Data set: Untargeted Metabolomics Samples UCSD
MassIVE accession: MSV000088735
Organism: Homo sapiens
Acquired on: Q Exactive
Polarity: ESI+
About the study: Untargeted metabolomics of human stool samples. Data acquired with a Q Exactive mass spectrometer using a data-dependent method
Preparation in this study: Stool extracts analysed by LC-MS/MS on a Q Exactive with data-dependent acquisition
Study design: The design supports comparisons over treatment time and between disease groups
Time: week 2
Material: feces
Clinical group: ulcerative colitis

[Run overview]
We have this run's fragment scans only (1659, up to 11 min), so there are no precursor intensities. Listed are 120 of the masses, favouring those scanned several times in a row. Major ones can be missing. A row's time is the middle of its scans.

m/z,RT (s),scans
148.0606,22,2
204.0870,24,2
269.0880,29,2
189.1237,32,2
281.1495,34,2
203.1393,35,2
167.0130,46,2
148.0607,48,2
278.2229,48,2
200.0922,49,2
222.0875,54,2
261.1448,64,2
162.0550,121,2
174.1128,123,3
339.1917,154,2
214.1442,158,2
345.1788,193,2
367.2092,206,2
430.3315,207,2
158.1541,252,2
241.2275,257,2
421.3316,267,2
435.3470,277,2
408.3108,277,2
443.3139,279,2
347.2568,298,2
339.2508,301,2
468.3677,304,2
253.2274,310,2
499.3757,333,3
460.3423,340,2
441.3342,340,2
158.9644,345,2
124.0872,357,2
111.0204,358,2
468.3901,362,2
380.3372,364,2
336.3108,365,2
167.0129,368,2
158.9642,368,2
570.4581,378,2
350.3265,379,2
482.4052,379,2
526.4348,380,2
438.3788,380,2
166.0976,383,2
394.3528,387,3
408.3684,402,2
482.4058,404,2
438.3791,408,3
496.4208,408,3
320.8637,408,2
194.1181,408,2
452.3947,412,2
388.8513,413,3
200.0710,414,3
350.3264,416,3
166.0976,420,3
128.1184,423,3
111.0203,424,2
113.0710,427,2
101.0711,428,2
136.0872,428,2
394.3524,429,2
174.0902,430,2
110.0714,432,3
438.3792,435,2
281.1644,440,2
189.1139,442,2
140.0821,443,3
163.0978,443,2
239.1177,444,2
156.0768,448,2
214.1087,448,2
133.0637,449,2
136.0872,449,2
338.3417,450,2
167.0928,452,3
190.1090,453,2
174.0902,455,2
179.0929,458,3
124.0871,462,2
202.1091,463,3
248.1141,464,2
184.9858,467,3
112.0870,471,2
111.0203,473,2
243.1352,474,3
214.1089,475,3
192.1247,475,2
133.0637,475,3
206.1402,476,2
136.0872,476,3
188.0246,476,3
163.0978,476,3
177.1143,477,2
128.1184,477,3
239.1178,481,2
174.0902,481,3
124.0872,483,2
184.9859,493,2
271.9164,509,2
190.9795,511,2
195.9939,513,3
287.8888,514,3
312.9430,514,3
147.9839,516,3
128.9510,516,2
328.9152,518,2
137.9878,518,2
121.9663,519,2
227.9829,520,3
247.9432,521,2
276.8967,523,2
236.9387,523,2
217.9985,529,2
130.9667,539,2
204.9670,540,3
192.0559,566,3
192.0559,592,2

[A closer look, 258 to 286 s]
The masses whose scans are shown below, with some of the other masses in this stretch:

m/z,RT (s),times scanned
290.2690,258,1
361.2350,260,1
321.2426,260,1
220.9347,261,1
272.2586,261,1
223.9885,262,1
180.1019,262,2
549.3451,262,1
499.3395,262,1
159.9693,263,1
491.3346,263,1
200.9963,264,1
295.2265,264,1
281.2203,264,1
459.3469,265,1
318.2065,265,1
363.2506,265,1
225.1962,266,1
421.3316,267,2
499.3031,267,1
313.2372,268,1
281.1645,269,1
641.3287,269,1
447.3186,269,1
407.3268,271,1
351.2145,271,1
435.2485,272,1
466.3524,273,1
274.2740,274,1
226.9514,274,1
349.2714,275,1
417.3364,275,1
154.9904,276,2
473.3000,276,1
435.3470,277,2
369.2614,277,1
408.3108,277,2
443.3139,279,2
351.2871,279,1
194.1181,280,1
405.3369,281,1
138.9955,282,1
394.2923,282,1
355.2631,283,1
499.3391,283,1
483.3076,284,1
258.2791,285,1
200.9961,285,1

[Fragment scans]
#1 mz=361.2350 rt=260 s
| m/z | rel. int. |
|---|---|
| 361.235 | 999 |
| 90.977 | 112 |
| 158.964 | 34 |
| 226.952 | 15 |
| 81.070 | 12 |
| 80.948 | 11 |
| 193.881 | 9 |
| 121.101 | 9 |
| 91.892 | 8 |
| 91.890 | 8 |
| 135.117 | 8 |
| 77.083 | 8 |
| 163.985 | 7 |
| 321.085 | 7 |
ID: Tentative composition C20H34NaO4+. Another ion of the same compound would help confirm this.

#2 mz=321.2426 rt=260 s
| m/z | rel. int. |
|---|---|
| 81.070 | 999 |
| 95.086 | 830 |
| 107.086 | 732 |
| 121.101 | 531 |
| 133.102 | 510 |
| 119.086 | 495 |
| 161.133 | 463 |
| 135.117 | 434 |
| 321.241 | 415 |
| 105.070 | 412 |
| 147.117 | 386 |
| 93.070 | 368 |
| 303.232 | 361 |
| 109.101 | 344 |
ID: Composition C20H33O3+; not identified further.
Peaks:
m/z 321.241 C20H33O3+ (precursor)
m/z 303.232 C20H31O2+ (loss of H2O)
m/z 161.133 C12H17+ (loss of C8H16O3)
m/z 147.117 C11H15+ (loss of C9H18O3)
m/z 135.117 C10H15+ (loss of C10H18O3)
m/z 133.102 C10H13+ (loss of C10H20O3)
m/z 121.101 C9H13+
m/z 119.086 C9H11+
m/z 109.101 C8H13+
m/z 107.086 C8H11+
m/z 105.070 C8H9+
m/z 95.086 C7H11+
m/z 93.070 C7H9+
m/z 81.070 C6H9+

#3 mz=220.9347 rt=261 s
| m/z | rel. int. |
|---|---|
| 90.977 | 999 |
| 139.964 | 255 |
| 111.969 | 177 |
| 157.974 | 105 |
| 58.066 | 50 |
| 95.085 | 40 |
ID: Reads as inorganic or metal-containing ion.

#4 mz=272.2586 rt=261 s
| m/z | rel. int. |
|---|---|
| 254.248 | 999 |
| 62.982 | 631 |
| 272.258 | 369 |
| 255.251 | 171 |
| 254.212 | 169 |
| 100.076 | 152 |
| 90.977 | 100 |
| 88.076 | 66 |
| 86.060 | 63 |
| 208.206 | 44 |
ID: Composition C16H34NO2+; not identified further.
Peaks:
m/z 272.258 C16H34NO2+ (precursor)
m/z 254.248 C16H32NO+ (loss of H2O)
m/z 208.206 C14H26N+

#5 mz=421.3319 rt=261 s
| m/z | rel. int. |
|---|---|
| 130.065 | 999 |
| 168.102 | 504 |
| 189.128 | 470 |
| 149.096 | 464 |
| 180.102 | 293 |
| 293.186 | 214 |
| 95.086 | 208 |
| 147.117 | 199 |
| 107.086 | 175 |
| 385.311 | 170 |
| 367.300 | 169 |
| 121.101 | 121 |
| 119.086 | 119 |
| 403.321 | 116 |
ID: Tentative composition C26H45O4+.
Peaks:
m/z 403.321 C26H43O3+ (loss of H2O)
m/z 385.311 C26H41O2+ (loss of 2 H2O)
m/z 367.300 C26H39O+ (loss of 3 H2O)
m/z 189.128 C13H17O+
m/z 149.096 C10H13O+
m/z 147.117 C11H15+
m/z 121.101 C9H13+
m/z 119.086 C9H11+
m/z 107.086 C8H11+
m/z 95.086 C7H11+

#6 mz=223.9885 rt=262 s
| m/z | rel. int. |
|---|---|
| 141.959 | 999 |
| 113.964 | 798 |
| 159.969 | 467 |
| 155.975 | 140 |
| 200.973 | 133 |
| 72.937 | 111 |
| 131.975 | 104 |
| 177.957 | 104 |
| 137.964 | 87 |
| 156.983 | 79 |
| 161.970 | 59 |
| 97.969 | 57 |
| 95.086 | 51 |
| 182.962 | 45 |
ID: Reads as inorganic or metal-containing ion.

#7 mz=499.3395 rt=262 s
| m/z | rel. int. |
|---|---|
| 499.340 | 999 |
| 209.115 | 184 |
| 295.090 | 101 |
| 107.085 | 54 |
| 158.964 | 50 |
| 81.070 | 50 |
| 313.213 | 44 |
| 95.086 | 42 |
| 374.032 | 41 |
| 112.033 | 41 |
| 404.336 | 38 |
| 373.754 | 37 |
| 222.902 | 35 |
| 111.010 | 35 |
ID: By mass alone: 107.085 C8H11+, 95.086 C7H11+, 81.070 C6H9+. No confident formula. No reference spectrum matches.

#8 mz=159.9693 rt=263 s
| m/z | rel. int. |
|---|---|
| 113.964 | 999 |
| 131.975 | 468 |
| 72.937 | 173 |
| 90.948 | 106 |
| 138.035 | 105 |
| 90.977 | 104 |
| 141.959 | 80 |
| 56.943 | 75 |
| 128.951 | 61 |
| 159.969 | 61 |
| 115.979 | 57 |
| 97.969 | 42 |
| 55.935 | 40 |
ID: Reads as inorganic or metal-containing ion.

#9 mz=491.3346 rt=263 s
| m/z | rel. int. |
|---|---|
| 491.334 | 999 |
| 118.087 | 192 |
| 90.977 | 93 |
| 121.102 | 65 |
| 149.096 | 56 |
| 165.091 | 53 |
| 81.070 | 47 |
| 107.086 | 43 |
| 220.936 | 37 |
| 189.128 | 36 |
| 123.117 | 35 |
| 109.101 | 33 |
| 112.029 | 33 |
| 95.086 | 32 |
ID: By mass alone: 165.091 C10H13O2+, 149.096 C10H13O+, 123.117 C9H15+, 121.102 C9H13+, 118.087 C5H12NO2+, 109.101 C8H13+, 107.086 C8H11+, 95.086 C7H11+, 81.070 C6H9+. No confident formula. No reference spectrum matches.

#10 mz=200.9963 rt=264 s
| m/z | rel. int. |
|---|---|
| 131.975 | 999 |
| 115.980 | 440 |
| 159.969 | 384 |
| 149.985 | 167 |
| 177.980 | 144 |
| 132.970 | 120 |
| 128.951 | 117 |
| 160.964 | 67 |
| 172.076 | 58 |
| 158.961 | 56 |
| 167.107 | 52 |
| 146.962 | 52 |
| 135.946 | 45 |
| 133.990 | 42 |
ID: Reads as inorganic or metal-containing ion.

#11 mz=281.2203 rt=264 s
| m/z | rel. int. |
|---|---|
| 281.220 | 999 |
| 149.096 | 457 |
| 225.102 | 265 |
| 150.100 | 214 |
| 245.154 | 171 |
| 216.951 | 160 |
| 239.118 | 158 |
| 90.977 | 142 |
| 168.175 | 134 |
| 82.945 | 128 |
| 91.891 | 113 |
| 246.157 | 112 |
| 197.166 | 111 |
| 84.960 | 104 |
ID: By mass alone: 168.175 C11H22N+. No confident formula. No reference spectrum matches.

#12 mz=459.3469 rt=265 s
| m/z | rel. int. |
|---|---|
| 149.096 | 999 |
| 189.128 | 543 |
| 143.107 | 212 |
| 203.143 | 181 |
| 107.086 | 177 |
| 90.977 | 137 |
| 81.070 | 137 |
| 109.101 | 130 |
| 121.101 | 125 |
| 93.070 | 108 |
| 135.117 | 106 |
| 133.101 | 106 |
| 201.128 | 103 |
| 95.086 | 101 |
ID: Tentative composition C29H47O4+.
Peaks:
m/z 203.143 C14H19O+
m/z 201.128 C14H17O+
m/z 189.128 C13H17O+
m/z 149.096 C10H13O+
m/z 143.107 C8H15O2+
m/z 135.117 C10H15+
m/z 133.101 C10H13+
m/z 121.101 C9H13+
m/z 109.101 C8H13+
m/z 107.086 C8H11+
m/z 95.086 C7H11+
m/z 93.070 C7H9+
m/z 81.070 C6H9+

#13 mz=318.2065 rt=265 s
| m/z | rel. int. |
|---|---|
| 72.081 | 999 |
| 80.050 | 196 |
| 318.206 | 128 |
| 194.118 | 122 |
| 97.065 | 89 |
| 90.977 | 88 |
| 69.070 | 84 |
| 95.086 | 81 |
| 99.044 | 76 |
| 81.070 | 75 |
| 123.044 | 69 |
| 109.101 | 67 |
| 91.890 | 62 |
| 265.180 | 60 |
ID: Composition C19H28NO3+; not identified further.
Peaks:
m/z 318.206 C19H28NO3+ (precursor)
m/z 265.180 C16H25O3+ (loss of C3H3N)
m/z 194.118 C11H16NO2+ (loss of C8H12O)
m/z 123.044 C7H7O2+ (loss of C12H21NO)
m/z 109.101 C8H13+
m/z 99.044 C5H7O2+
m/z 97.065 C6H9O+
m/z 95.086 C7H11+
m/z 81.070 C6H9+
m/z 80.050 C5H6N+
m/z 72.081 C4H10N+
m/z 69.070 C5H9+

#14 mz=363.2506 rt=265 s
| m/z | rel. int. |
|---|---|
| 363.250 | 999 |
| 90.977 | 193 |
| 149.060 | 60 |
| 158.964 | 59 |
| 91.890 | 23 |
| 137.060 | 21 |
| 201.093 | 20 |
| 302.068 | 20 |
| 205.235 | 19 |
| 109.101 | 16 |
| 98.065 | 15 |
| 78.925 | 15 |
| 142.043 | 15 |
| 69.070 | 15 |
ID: Tentative composition C20H36NaO4+. Another ion of the same compound would help confirm this.

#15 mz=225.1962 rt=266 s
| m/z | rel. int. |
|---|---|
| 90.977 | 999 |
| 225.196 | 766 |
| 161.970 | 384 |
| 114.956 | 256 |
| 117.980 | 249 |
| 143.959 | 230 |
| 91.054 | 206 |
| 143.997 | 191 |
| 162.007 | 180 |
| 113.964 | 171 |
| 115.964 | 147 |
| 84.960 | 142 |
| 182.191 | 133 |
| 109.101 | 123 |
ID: Tentative composition C13H25N2O+. The call may need more than this one scan. Some main peaks are unassigned, so the spectrum may be mixed.

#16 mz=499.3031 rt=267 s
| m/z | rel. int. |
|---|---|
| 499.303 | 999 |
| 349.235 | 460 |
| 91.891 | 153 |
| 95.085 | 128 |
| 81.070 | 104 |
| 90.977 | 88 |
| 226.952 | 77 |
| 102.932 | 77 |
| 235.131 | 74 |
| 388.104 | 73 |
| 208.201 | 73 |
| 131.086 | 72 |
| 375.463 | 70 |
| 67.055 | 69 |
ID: Tentative composition C28H44NaO6+.
Peaks:
m/z 499.303 C28H44NaO6+ (precursor)
m/z 349.235 C19H34NaO4+ (loss of C9H10O2)
m/z 235.131 C12H20NaO3+
m/z 131.086 C10H11+
m/z 95.085 C7H11+
m/z 81.070 C6H9+
m/z 67.055 C5H7+

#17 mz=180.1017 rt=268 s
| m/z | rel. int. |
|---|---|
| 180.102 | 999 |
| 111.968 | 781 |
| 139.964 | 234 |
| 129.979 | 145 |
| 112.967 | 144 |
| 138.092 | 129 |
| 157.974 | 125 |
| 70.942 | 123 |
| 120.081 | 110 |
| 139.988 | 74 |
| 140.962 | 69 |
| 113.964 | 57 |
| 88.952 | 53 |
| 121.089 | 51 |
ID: Tentative composition C10H14NO2+. Some main peaks are unassigned, so the spectrum may be mixed.

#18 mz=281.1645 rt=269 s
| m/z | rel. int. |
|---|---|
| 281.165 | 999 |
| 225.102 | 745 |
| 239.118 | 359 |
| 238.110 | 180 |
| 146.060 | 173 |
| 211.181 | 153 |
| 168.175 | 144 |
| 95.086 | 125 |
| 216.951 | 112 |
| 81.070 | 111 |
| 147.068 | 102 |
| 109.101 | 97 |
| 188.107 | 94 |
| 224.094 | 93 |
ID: Tentative composition C18H21N2O+. A better scan would help confirm this.
Peaks:
m/z 281.165 C18H21N2O+ (precursor)
m/z 239.118 C15H15N2O+ (loss of C3H6)
m/z 238.110 C15H14N2O+•
m/z 225.102 C14H13N2O+ (loss of C4H8)
m/z 224.094 C14H12N2O+•
m/z 188.107 C12H14NO+ (loss of C6H7N)
m/z 147.068 C9H9NO+•
m/z 146.060 C9H8NO+ (loss of C9H13N)
m/z 109.101 C8H13+ (loss of C10H8N2O)
m/z 95.086 C7H11+ (loss of C11H10N2O)
m/z 81.070 C6H9+

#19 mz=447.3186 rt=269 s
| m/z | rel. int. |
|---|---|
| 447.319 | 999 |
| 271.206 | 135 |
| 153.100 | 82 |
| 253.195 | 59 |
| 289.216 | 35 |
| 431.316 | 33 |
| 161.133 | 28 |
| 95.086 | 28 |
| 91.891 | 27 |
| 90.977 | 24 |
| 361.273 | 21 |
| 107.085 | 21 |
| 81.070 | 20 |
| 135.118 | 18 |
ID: By mass alone: 161.133 C12H17+, 107.085 C8H11+, 95.086 C7H11+, 81.070 C6H9+. No confident formula. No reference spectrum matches.

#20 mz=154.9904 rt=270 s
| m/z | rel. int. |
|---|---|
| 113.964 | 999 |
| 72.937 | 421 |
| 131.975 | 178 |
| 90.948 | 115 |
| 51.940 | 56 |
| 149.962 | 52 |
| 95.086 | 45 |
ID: Reads as inorganic or metal-containing ion.

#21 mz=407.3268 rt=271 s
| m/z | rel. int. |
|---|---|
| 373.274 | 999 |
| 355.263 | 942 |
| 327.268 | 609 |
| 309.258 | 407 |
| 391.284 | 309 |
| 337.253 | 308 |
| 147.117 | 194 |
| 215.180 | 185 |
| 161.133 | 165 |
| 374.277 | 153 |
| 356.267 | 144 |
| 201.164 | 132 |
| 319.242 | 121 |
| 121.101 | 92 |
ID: Composition C24H43N2O3+; not identified further. A better scan would help confirm this. Some main peaks are unassigned, so the spectrum may be mixed.

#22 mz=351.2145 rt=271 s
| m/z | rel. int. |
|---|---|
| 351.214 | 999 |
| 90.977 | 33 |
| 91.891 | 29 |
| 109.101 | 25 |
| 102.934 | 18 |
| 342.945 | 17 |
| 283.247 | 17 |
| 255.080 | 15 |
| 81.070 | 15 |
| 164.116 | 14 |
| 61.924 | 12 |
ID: Composition C18H32NaO5+; not identified further. Another ion of the same compound would help confirm this.

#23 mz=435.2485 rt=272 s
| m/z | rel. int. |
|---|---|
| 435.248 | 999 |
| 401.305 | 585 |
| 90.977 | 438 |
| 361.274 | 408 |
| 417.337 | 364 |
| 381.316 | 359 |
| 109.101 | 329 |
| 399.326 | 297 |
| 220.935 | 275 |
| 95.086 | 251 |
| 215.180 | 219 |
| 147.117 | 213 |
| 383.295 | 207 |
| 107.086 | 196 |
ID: By mass alone: 147.117 C11H15+, 109.101 C8H13+, 107.086 C8H11+, 95.086 C7H11+. No confident formula. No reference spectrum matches.

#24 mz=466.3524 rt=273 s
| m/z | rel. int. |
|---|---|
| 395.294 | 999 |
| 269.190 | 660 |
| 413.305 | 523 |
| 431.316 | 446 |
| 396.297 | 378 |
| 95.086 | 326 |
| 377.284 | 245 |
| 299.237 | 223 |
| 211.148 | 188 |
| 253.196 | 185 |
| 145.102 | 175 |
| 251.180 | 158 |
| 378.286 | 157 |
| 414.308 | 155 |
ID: Ion C27H48NO5+, likely [M+NH4]+ of C27H44O5; structure open. Class: Steroids and steroid derivatives.
Peaks:
m/z 431.316 C27H43O4+ (loss of H2O + NH3)
m/z 413.305 C27H41O3+ (loss of 2 H2O + NH3)
m/z 395.294 C27H39O2+
m/z 377.284 C27H37O+
m/z 253.196 C19H25+
m/z 251.180 C19H23+
m/z 211.148 C16H19+
m/z 145.102 C11H13+
m/z 95.086 C7H11+

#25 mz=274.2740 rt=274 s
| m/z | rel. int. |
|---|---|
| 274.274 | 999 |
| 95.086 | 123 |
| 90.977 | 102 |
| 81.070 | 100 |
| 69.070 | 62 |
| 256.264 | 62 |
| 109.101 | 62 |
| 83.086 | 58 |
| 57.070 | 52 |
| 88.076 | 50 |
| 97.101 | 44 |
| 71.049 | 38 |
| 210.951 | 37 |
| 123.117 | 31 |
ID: Composition C16H36NO2+; not identified further.
Peaks:
m/z 274.274 C16H36NO2+ (precursor)
m/z 256.264 C16H34NO+ (loss of H2O)
m/z 123.117 C9H15+
m/z 109.101 C8H13+
m/z 97.101 C7H13+
m/z 95.086 C7H11+
m/z 83.086 C6H11+
m/z 81.070 C6H9+
m/z 71.049 C4H7O+
m/z 69.070 C5H9+
m/z 57.070 C4H9+

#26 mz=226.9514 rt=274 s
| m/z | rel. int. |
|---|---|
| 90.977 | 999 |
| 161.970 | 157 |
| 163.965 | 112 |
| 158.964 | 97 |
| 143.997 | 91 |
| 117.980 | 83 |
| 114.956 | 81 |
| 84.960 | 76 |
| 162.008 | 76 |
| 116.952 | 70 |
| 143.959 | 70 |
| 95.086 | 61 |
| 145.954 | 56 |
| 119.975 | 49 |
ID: Reads as salt cluster ion.

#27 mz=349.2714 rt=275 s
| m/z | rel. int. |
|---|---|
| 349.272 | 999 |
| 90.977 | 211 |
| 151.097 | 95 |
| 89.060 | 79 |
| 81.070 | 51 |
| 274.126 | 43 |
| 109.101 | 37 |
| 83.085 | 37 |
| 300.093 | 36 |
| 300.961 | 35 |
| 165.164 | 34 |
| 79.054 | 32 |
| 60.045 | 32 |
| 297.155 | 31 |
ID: By mass alone: 165.164 C12H21+, 151.097 C6H15O4+, 109.101 C8H13+, 89.060 C4H9O2+, 83.085 C6H11+, 81.070 C6H9+, 79.054 C6H7+, 60.045 C2H6NO+. Commonly read as 89.060 (polyethylene glycol unit), though other structures fit. No confident formula. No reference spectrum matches.

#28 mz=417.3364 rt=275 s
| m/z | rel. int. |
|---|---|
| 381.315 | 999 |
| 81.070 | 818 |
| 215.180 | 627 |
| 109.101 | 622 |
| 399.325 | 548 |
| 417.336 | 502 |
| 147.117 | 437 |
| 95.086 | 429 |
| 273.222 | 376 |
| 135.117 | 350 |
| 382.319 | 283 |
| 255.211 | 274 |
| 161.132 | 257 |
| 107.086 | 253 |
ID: Composition C27H45O3+; not identified further. Class: Steroids and steroid derivatives.
Peaks:
m/z 417.336 C27H45O3+ (precursor)
m/z 399.325 C27H43O2+ (loss of H2O)
m/z 381.315 C27H41O+ (loss of 2 H2O)
m/z 273.222 C19H29O+ (loss of C8H16O2)
m/z 255.211 C19H27+ (loss of C8H18O3)
m/z 215.180 C16H23+
m/z 161.132 C12H17+
m/z 147.117 C11H15+
m/z 135.117 C10H15+
m/z 109.101 C8H13+
m/z 107.086 C8H11+
m/z 95.086 C7H11+
m/z 81.070 C6H9+

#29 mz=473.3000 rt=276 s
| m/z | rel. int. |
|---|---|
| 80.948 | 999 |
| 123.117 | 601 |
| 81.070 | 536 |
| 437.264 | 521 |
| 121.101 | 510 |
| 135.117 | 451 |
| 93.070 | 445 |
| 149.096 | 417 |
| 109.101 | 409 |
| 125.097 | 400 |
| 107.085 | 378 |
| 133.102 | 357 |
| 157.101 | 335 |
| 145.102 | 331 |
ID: By mass alone: 157.101 C12H13+, 149.096 C10H13O+, 145.102 C11H13+, 135.117 C10H15+, 133.102 C10H13+, 125.097 C8H13O+, 123.117 C9H15+, 121.101 C9H13+, 109.101 C8H13+, 107.085 C8H11+, 93.070 C7H9+, 81.070 C6H9+. No confident formula. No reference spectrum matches.

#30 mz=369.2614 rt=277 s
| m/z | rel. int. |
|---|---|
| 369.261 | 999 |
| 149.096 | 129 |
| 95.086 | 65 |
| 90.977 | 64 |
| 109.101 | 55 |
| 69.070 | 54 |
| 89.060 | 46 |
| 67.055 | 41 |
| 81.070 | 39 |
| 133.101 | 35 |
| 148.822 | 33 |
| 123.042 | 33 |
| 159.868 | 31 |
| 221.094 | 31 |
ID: By mass alone: 149.096 C10H13O+, 133.101 C10H13+, 109.101 C8H13+, 95.086 C7H11+, 89.060 C4H9O2+, 81.070 C6H9+, 69.070 C5H9+, 67.055 C5H7+. Commonly read as 89.060 (polyethylene glycol unit), though other structures fit. No confident formula. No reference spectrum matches.

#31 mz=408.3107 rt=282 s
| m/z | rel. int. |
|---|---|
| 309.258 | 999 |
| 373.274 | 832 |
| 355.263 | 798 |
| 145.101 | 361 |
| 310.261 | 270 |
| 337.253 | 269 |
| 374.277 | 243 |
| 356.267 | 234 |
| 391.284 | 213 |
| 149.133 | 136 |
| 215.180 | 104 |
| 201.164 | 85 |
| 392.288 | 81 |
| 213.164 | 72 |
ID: Tentative: 12-Ketolithocholic acid (C24H38O4, [M+NH4]+), CC(CCC(=O)O)C1CCC2C3CCC4CC(O)CCC4(C)C3CC(=O)C12C, or a close isomer. Compound class: Lipids and lipid-like molecules / Steroids and steroid derivatives.
Peaks:
m/z 391.284 C24H39O4+ (loss of NH3)
m/z 373.274 C24H37O3+ (loss of H2O + NH3)
m/z 355.263 C24H35O2+ (loss of 2 H2O + NH3)
m/z 337.253 C24H33O+
m/z 309.258 C23H33+
m/z 215.180 C16H23+ (loss of C8H19NO4)
m/z 213.164 C16H21+
m/z 201.164 C15H21+
m/z 149.133 C11H17+
m/z 145.101 C11H13+

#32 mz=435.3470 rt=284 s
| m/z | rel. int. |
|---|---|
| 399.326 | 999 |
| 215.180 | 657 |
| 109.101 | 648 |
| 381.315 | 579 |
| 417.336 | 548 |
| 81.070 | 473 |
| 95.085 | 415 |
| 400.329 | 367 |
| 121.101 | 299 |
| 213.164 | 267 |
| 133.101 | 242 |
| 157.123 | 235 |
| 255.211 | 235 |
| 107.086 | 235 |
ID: Composition C27H47O4+; not identified further. Class: Steroids and steroid derivatives.
Peaks:
m/z 417.336 C27H45O3+ (loss of H2O)
m/z 399.326 C27H43O2+ (loss of 2 H2O)
m/z 381.315 C27H41O+ (loss of 3 H2O)
m/z 215.180 C16H23+
m/z 213.164 C16H21+
m/z 157.123 C9H17O2+
m/z 133.101 C10H13+
m/z 121.101 C9H13+
m/z 109.101 C8H13+
m/z 107.086 C8H11+
m/z 95.085 C7H11+
m/z 81.070 C6H9+

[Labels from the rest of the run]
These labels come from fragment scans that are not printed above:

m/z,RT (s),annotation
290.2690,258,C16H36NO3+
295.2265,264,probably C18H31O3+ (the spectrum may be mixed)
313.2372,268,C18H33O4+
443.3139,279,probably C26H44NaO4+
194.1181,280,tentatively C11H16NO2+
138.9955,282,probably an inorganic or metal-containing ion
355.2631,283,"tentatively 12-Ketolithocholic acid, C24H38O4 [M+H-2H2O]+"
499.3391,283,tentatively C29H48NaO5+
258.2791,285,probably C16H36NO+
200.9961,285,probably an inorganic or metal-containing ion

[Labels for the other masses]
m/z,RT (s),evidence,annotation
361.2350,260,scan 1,tentatively C20H34NaO4+
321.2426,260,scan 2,C20H33O3+
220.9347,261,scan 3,probably an inorganic or metal-containing ion
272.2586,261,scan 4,C16H34NO2+
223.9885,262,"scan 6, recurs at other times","probably an inorganic or metal-containing ion (perhaps background, or a peak's tail)"
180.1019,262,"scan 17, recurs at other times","tentatively C10H14NO2+ (the spectrum may be mixed) (perhaps background, or a peak's tail)"
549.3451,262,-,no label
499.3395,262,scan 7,no label
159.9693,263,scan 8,probably an inorganic or metal-containing ion
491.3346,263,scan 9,no label
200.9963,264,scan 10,probably an inorganic or metal-containing ion
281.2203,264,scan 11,no label
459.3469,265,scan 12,tentatively C29H47O4+
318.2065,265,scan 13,C19H28NO3+
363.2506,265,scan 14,tentatively C20H36NaO4+
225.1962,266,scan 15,tentatively C13H25N2O+ (the spectrum may be mixed)
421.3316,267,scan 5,tentatively C26H45O4+
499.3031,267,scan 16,tentatively C28H44NaO6+
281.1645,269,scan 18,tentatively C18H21N2O+
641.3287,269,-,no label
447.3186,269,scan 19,no label
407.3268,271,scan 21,probably C24H43N2O3+ (the spectrum may be mixed)
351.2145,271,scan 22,probably C18H32NaO5+
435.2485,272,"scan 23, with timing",probably [M+2Na-H]+ of the molecule that gives 408.3108 (tentatively 12-Ketolithocholic acid or an isomer)
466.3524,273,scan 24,probably C27H44O5 [M+NH4]+
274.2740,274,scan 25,C16H36NO2+
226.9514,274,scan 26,probably a salt cluster ion
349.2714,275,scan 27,no label
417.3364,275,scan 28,C27H45O3+
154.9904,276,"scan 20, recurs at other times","probably an inorganic or metal-containing ion (perhaps background, or a peak's tail)"
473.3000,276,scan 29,no label
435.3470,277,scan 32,C27H47O4+
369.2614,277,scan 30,no label
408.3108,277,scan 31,"tentatively 12-Ketolithocholic acid or an isomer, C24H38O4 [M+NH4]+"
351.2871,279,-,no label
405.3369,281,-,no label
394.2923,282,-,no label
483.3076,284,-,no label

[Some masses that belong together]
- At 277 s, 2 masses probably come from one molecule, tentatively 12-Ketolithocholic acid or an isomer (C24H38O4): 408.3108 [M+NH4]+ and 435.2485 [M+2Na-H]+.